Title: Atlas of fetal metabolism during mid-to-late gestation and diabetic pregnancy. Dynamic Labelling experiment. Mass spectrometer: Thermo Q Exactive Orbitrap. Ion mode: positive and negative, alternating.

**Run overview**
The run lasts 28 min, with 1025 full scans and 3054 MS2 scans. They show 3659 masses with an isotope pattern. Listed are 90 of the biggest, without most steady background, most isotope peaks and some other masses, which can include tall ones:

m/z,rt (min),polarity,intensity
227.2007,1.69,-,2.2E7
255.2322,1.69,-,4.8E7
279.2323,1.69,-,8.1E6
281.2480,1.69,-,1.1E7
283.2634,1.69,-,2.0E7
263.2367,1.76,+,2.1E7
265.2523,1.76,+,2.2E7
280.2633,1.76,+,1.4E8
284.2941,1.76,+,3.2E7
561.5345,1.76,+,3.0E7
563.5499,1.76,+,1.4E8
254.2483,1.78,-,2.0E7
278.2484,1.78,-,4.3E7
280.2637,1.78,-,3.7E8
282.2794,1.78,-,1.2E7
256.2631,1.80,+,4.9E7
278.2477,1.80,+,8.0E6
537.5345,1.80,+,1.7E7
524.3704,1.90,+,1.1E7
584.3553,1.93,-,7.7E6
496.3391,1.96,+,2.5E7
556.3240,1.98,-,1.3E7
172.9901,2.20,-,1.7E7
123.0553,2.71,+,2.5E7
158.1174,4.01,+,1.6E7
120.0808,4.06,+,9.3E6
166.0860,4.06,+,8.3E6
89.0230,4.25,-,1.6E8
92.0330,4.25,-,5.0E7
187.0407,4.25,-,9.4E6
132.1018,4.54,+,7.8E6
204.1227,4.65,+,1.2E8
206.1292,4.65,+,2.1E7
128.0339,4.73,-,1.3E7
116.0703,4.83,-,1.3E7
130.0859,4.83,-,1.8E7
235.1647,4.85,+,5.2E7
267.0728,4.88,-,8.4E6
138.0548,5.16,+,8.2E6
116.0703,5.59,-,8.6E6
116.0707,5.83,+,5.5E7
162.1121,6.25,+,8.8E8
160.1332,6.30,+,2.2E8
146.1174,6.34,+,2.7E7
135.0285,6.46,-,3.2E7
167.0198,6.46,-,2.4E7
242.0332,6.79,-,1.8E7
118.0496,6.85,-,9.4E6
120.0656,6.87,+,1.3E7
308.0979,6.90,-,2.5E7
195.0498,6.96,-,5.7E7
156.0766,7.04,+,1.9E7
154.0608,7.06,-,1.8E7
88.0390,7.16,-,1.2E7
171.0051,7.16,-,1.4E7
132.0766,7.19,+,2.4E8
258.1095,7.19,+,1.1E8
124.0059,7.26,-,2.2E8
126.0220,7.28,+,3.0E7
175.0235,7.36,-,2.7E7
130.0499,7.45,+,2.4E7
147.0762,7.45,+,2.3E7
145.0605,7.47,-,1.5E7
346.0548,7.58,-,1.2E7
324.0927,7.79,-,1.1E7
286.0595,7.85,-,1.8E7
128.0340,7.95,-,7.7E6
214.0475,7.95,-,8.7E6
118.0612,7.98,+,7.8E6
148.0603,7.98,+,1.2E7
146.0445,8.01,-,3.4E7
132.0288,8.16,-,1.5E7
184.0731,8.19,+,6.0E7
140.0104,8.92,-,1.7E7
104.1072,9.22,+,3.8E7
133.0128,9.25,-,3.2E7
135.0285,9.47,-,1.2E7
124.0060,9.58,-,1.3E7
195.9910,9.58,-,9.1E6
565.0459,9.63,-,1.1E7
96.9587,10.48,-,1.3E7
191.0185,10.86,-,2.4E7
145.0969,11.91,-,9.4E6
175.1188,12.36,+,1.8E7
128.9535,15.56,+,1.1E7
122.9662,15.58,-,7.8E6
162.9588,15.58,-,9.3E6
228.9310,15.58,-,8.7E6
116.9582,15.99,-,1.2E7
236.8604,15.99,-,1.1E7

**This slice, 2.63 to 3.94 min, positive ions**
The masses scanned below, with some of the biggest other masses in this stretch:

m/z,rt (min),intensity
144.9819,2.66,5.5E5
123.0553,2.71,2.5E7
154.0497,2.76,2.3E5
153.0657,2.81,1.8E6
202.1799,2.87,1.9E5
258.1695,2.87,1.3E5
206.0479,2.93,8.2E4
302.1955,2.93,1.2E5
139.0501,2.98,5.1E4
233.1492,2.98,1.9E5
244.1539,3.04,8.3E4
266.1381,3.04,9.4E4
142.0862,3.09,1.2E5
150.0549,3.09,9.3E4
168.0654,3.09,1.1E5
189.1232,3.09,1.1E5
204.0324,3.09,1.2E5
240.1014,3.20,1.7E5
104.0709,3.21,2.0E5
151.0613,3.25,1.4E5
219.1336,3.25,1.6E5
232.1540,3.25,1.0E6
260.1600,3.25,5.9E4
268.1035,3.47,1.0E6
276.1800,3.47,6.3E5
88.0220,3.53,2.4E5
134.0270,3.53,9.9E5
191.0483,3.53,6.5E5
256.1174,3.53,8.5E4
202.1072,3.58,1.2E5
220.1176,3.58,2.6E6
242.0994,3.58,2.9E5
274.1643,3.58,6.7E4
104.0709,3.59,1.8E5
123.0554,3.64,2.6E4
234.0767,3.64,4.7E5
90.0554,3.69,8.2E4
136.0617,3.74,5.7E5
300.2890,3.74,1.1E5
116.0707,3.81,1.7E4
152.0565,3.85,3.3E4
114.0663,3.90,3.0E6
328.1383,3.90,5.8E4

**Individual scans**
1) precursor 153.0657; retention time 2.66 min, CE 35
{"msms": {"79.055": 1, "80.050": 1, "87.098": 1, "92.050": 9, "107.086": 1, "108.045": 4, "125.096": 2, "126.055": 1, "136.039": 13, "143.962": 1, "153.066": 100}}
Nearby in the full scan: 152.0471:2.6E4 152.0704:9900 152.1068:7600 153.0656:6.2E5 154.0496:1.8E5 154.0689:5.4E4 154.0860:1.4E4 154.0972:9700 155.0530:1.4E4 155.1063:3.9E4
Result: C7H9N2O2+; most likely C7H8N2O2 as [M+H]+. No structure assigned. Likely class: Pyridines and derivatives.
Peaks: 153.066 = precursor | 136.039 = C7H6NO2+ loss of NH3 | 126.055 = C6H8NO2+ loss of HCN | 108.045 = C6H6NO+ loss of CH3NO | 92.050 = C6H6N+ loss of CH3NO2 | 80.050 = C5H6N+ loss of C2H3NO2 | 79.055 = C6H7+ loss of CH2N2O2
Ranked candidates for C7H8N2O2 [M+H]+: 0.44 N1-Methyl-4-pyridone-3-carboxamide, Cn1ccc(=O)c(C(N)=O)c1 | 0.09 5-methyl-4-oxo-3H-pyridine-3-carboxamide, CC1=CN=CC(C(N)=O)C1=O | 0.04 3-Amino-4-hydroxybenzamide, NC(=O)c1ccc(O)c(N)c1 | 0.03 6-methyl-4-oxo-1H-pyridine-3-carboxamide, Cc1cc(=O)c(C(N)=O)c[nH]1 | 0.03 5-amino-2-hydroxybenzamide, NC(=O)c1cc(N)ccc1O | 0.37 other

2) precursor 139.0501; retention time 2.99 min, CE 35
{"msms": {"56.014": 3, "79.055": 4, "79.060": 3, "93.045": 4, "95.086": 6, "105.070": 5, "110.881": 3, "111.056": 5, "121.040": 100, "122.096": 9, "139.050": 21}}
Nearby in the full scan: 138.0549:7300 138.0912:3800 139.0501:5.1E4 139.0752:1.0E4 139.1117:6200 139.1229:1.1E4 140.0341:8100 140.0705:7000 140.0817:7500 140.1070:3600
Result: [M+H]+ of C6H6N2O2; best candidate, uncertain: Urocanic acid, O=C(O)C=Cc1cnc[nH]1.
Peaks: 139.050 = precursor | 121.040 = C6H5N2O+ loss of H2O | 111.056 = C5H7N2O+ loss of CO | 93.045 = C5H5N2+ loss of CH2O2
Ranked candidates for C6H6N2O2 [M+H]+: 0.55 Urocanic acid, O=C(O)C=Cc1cnc[nH]1 | 0.45 other

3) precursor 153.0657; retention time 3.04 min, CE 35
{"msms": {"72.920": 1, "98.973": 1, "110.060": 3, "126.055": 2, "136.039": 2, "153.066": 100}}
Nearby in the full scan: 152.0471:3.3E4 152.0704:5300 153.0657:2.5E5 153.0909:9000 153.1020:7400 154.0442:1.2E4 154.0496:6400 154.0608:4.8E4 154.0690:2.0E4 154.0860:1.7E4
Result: C7H9N2O2+; most likely C7H8N2O2 as [M+H]+. No structure assigned.
Peaks: 153.066 = precursor | 136.039 = C7H6NO2+ loss of NH3 | 126.055 = C6H8NO2+ loss of HCN | 110.060 = C6H8NO+ loss of HNCO
Ranked candidates: 0.48 N1-Methyl-2-pyridone-5-carboxamide, Cn1cc(C(N)=O)ccc1=O as [M+H]+ | 0.05 5-hydroxy-1-methylpyridin-1-ium-3-carboxamide, C[n+]1cc(O)cc(C(N)=O)c1 as [M]+ | 0.47 other

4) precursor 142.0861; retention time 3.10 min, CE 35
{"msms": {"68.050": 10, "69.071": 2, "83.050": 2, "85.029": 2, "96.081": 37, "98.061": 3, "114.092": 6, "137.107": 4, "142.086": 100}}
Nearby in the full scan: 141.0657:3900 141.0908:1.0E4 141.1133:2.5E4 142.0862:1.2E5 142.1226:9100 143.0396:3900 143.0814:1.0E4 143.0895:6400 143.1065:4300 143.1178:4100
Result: Ion formula C7H12NO2+; adduct and structure open. Likely class: Carboxylic acids and derivatives.
Peaks: 142.086 = precursor | 114.092 = C6H12NO+ loss of CO | 98.061 = C5H8NO+ loss of C2H4O | 96.081 = C6H10N+ loss of CH2O2 | 83.050 = C5H7O+ loss of C2H5NO | 69.071 = C5H9+ loss of C2H3NO2 | 68.050 = C4H6N+ loss of C3H6O2

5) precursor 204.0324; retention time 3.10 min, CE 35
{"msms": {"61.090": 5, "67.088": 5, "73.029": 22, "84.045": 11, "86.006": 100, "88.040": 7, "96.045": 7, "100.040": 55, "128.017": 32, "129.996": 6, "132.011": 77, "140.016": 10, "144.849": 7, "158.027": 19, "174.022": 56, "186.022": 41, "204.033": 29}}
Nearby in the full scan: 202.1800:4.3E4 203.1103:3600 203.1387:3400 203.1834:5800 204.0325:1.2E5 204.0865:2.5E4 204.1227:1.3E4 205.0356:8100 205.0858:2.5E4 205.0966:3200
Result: Ion formula probably C7H10NO4S+.
Peaks: 204.033 = precursor | 186.022 = C7H8NO3S+ loss of H2O | 174.022 = C6H8NO3S+ loss of CH2O | 158.027 = C6H8NO2S+ loss of CH2O2 | 140.016 = C6H6NOS+ loss of CH2O2 + H2O | 132.011 = C4H6NO2S+ loss of C3H4O2 | 129.996 = C4H4NO2S+ loss of C3H6O2 | 128.017 = C5H6NOS+ loss of C2H4O3 | 100.040 = C4H6NO2+ | 96.045 = C5H6NO+ | 86.006 = C3H4NS+ | 84.045 = C4H6NO+ | 73.029 = C3H5O2+
Ranked candidates: 0.06 Cystathionine ketimine, O=C(O)C1=NC(C(=O)O)CCSC1 as [M+H]+ | 0.05 O=C(O)C1CSC(C(CO)C(=O)O)N1 as [M+H-H2O]+ (in silico) | 0.05 2-(2-oxopropanoyl)-1,3-thiazolidine-4-carboxylic acid, CC(=O)C(=O)C1NC(C(=O)O)CS1 as [M+H]+ | 0.84 other

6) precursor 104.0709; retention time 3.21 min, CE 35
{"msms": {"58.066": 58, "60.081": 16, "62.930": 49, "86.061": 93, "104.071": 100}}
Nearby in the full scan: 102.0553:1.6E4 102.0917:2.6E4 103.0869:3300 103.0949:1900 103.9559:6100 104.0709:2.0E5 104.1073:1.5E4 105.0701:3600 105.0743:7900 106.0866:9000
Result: C4H10NO2+; most likely C4H9NO2 as [M+H]+. No structure assigned.
Peaks: 104.071 = precursor | 86.061 = C4H8NO+ loss of H2O | 60.081 = C3H10N+ loss of CO2 | 58.066 = C3H8N+ loss of CH2O2
Ranked candidates for C4H9NO2 [M+H]+: 0.23 3-aminoisobutanoic acid, CC(CN)C(=O)O | 0.77 other

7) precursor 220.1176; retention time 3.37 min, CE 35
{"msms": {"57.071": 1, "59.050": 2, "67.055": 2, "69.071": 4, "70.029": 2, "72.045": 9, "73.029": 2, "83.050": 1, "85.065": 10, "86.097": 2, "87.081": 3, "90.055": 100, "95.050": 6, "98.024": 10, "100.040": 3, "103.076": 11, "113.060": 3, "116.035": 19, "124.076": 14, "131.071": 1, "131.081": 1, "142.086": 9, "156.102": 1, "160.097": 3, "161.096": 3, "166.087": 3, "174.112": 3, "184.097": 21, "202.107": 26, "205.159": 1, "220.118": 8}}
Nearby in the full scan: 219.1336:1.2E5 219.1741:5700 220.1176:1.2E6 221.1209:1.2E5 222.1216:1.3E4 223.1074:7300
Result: [M+H]+ of pantothenic acid (C9H17NO5); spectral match. CC(C)(CO)C(O)C(=O)NCCC(=O)O.
Peaks: 220.118 = precursor | 202.107 = C9H16NO4+ loss of H2O | 184.097 = C9H14NO3+ loss of 2 H2O | 174.112 = C8H16NO3+ loss of CH2O2 | 166.087 = C9H12NO2+ loss of 3 H2O | 160.097 = C7H14NO3+ loss of C2H4O2 | 156.102 = C8H14NO2+ loss of CH2O2 + H2O | 142.086 = C7H12NO2+ loss of C2H6O3 | 131.071 = C6H11O3+ loss of C3H7NO2 | 124.076 = C7H10NO+ | 116.035 = C4H6NO3+ | 113.060 = C6H9O2+ | 103.076 = C5H11O2+ | 100.040 = C4H6NO2+ | 98.024 = C4H4NO2+ | 95.050 = C6H7O+ | 90.055 = C3H8NO2+ | 87.081 = C5H11O+ | 86.097 = C5H12N+ | 85.065 = C5H9O+ | 83.050 = C5H7O+ | 73.029 = C3H5O2+ | 72.045 = C3H6NO+ | 70.029 = C3H4NO+ | 69.071 = C5H9+ | 67.055 = C5H7+ | 59.050 = C3H7O+ | 57.071 = C4H9+

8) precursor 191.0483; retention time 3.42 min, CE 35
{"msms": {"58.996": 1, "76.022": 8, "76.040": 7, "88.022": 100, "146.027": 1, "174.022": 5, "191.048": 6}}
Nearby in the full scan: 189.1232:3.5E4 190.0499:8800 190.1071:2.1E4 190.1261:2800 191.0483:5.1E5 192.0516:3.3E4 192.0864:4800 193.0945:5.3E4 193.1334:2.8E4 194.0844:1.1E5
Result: C6H11N2O3S+; most likely C6H10N2O3S as [M+H]+. No structure assigned.
Peaks: 191.048 = precursor | 174.022 = C6H8NO3S+ loss of NH3 | 88.022 = C3H6NS+ | 76.040 = C2H6NO2+ | 76.022 = C2H6NS+
Ranked candidates for C6H10N2O3S [M+H]+: 0.19 2-[[(4R)-1,3-thiazolidine-4-carbonyl]amino]acetic acid, O=C(O)CNC(=O)C1CSCN1 (in silico) | 0.81 other

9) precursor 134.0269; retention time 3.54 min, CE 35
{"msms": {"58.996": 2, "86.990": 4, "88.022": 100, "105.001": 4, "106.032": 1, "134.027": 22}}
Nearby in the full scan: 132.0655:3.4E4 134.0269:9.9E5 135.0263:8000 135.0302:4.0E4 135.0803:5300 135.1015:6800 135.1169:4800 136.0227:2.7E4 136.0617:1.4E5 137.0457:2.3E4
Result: Tentatively Thiazolidine-4-carboxylic acid, O=C(O)C1CSCN1 or a related isomer (C4H7NO2S, [M+H]+).
Peaks: 134.027 = precursor | 88.022 = C3H6NS+ loss of CH2O2
Ranked candidates for C4H7NO2S [M+H]+: 0.42 Thiazolidine-4-carboxylic acid, O=C(O)C1CSCN1 | 0.58 other

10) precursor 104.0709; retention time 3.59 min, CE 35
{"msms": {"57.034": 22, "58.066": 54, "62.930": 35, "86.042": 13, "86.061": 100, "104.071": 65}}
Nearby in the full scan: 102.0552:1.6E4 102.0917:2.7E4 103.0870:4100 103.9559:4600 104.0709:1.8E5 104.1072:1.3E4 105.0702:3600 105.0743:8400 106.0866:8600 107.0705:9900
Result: C4H10NO2+; most likely C4H9NO2 as [M+H]+. No structure assigned.
Peaks: 104.071 = precursor | 86.061 = C4H8NO+ loss of H2O | 58.066 = C3H8N+ loss of CH2O2 | 57.034 = C3H5O+ loss of CH5NO
Ranked candidates for C4H9NO2 [M+H]+: 0.38 3-aminoisobutanoic acid, CC(CN)C(=O)O | 0.03 3-amino-1-hydroxybutan-2-one, CC(N)C(=O)CO | 0.59 other

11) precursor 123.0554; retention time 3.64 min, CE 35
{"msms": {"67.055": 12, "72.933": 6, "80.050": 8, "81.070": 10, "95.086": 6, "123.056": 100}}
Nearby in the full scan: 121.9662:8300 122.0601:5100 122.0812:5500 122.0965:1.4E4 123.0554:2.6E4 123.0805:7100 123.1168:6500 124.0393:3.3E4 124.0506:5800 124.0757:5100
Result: [M+H]+ of C6H6N2O; probably Nicotinamide, NC(=O)c1cccnc1 or a near isomer.

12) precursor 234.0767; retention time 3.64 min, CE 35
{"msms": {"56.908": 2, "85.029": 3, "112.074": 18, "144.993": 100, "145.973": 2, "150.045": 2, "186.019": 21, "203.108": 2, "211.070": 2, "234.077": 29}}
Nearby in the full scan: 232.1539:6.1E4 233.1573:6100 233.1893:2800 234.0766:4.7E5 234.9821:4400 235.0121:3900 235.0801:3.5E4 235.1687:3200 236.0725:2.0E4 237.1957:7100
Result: [M+Na]+ of C7H17NO4S; best candidate, uncertain: C[N+](C)(CCO)CCCS(=O)(=O)[O-]. Likely class: Organic sulfonic acids and derivatives.
Peaks: 234.077 = precursor | 144.993 = C3H6NaO3S+ loss of C4H11NO | 112.074 = C4H11NNaO+
Ranked candidates for C7H17NO4S [M+Na]+: 0.52 C[N+](C)(CCO)CCCS(=O)(=O)[O-] | 0.48 other

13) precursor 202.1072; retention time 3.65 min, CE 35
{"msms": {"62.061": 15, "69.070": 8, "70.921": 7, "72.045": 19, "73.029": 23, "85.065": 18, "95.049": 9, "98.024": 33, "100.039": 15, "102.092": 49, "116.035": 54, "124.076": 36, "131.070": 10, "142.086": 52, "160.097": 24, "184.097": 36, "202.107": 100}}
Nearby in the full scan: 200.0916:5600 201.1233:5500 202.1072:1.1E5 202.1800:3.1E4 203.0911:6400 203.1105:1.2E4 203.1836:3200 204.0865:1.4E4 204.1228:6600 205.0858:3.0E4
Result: This mass peaks at the same time as that of scan 7, and together they fit one molecule, C9H17NO5, as [M+H]+ there and [M+H-H2O]+ here. The ion is then C9H16NO4+.
Peaks: 202.107 = precursor | 184.097 = C9H14NO3+ loss of H2O | 160.097 = C7H14NO3+ loss of C2H2O | 142.086 = C7H12NO2+ loss of C2H4O2 | 131.070 = C6H11O3+ loss of C3H5NO | 124.076 = C7H10NO+ loss of C2H6O3 | 116.035 = C4H6NO3+ loss of C5H10O | 102.092 = C5H12NO+ | 100.039 = C4H6NO2+ | 98.024 = C4H4NO2+ | 95.049 = C6H7O+ | 85.065 = C5H9O+ | 73.029 = C3H5O2+ | 72.045 = C3H6NO+ | 69.070 = C5H9+ | 62.061 = C2H8NO+

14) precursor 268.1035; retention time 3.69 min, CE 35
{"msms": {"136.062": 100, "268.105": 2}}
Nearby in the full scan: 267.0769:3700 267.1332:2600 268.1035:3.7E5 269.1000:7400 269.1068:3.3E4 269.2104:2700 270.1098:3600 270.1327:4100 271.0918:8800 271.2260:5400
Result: [M+H]+ of C10H13N5O4; probably Adenosine, Nc1ncnc2c1ncn2C1OC(CO)C(O)C1O or a near isomer. A better scan would help confirm this.
Peaks: 268.105 = precursor | 136.062 = C5H6N5+
Ranked candidates for C10H13N5O4 [M+H]+: 0.44 Adenosine, Nc1ncnc2c1ncn2C1OC(CO)C(O)C1O | 0.56 other

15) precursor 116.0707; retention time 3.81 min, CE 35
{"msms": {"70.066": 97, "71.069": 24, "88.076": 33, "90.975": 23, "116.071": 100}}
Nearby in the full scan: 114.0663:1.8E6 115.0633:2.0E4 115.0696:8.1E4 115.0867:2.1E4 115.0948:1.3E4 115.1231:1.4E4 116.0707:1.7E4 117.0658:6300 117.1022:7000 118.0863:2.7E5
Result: C5H10NO2+; most likely C5H9NO2 as [M+H]+. No structure assigned. Likely class: Carboxylic acids and derivatives.
Peaks: 116.071 = precursor | 88.076 = C4H10NO+ loss of CO | 70.066 = C4H8N+ loss of CH2O2
Ranked candidates for C5H9NO2 [M+H]+: 0.27 Proline, O=C(O)C1CCCN1 | 0.03 2-amino-3-methylbut-3-enoic acid, C=C(C)C(N)C(=O)O | 0.70 other

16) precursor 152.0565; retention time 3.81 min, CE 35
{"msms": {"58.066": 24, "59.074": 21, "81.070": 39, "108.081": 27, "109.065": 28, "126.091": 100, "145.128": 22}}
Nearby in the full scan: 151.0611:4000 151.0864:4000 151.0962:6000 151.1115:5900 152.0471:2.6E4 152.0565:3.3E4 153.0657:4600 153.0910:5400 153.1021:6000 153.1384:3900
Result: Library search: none. No formula scored well. The spectrum may be mixed.

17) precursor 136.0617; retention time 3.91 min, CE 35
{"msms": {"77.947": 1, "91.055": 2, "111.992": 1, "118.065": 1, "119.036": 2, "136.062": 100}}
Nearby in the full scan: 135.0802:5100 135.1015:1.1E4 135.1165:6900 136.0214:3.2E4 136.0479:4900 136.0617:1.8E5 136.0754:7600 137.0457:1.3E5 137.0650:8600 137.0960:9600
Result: Ion formula C5H6N5+; adduct and structure open.

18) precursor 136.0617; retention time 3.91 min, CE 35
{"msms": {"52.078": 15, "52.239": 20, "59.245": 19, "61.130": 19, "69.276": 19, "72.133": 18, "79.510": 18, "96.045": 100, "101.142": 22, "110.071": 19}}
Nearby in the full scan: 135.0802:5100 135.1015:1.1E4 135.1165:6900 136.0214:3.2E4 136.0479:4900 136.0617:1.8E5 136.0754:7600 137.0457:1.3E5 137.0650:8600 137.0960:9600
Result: Ion formula C5H6N5+; adduct and structure open. A better scan would help confirm this. Much of the strong signal is not assigned to this ion.

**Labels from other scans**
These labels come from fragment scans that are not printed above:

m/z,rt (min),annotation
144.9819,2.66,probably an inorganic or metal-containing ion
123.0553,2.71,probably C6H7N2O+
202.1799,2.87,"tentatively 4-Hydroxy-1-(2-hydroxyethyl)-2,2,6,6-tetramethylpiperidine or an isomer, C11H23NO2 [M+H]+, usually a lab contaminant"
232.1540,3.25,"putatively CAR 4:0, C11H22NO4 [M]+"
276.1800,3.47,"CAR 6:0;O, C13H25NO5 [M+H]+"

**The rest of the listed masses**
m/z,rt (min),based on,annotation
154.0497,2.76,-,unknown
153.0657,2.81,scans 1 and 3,probably C7H8N2O2 [M+H]+
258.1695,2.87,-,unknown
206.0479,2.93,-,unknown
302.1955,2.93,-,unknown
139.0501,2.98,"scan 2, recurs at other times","tentatively Urocanic acid, C6H6N2O2 [M+H]+ (perhaps background, or a peak's tail)"
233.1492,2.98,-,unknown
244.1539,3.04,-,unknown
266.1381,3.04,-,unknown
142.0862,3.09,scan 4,C7H12NO2+
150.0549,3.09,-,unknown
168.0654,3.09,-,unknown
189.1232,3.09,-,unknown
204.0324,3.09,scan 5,tentatively C7H10NO4S+
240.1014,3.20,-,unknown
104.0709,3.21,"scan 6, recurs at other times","probably C4H9NO2 [M+H]+ (perhaps background, or a peak's tail)"
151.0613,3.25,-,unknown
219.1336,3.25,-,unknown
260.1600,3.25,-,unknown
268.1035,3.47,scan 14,"likely Adenosine or an isomer, C10H13N5O4 [M+H]+"
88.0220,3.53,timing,probably an in-source fragment of the molecule that gives 134.0270 (tentatively Thiazolidine-4-carboxylic acid or an isomer)
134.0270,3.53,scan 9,"tentatively Thiazolidine-4-carboxylic acid or an isomer, C4H7NO2S [M+H]+"
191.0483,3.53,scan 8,probably C6H10N2O3S [M+H]+
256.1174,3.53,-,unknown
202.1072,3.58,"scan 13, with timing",probably [M+H-H2O]+ of the molecule that gives 220.1176 (putatively pantothenic acid)
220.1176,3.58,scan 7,"putatively pantothenic acid, C9H17NO5 [M+H]+"
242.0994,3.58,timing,probably [M+Na]+ of the molecule that gives 220.1176 (putatively pantothenic acid)
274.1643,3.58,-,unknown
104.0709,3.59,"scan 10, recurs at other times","probably C4H9NO2 [M+H]+ (perhaps background, or a peak's tail)"
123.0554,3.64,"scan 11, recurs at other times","likely Nicotinamide or an isomer, C6H6N2O [M+H]+ (perhaps background, or a peak's tail)"
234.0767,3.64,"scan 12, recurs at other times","tentatively C[N+](C)(CCO)CCCS(=O)(=O)[O-], C7H17NO4S [M+Na]+, usually a lab contaminant (perhaps background, or a peak's tail)"
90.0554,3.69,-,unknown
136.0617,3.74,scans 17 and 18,probably C5H6N5+
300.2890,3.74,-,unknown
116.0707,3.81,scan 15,probably C5H9NO2 [M+H]+
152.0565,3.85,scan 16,unknown
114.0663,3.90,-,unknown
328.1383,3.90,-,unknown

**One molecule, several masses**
- At 3.53 min, 2 masses probably come from one molecule, tentatively Thiazolidine-4-carboxylic acid or an isomer (C4H7NO2S): 134.0270 [M+H]+ and 88.0220 fragment.
- At 3.58 min, 3 masses probably come from one molecule, putatively pantothenic acid (C9H17NO5): 220.1176 [M+H]+, 242.0994 [M+Na]+ and 202.1072 [M+H-H2O]+.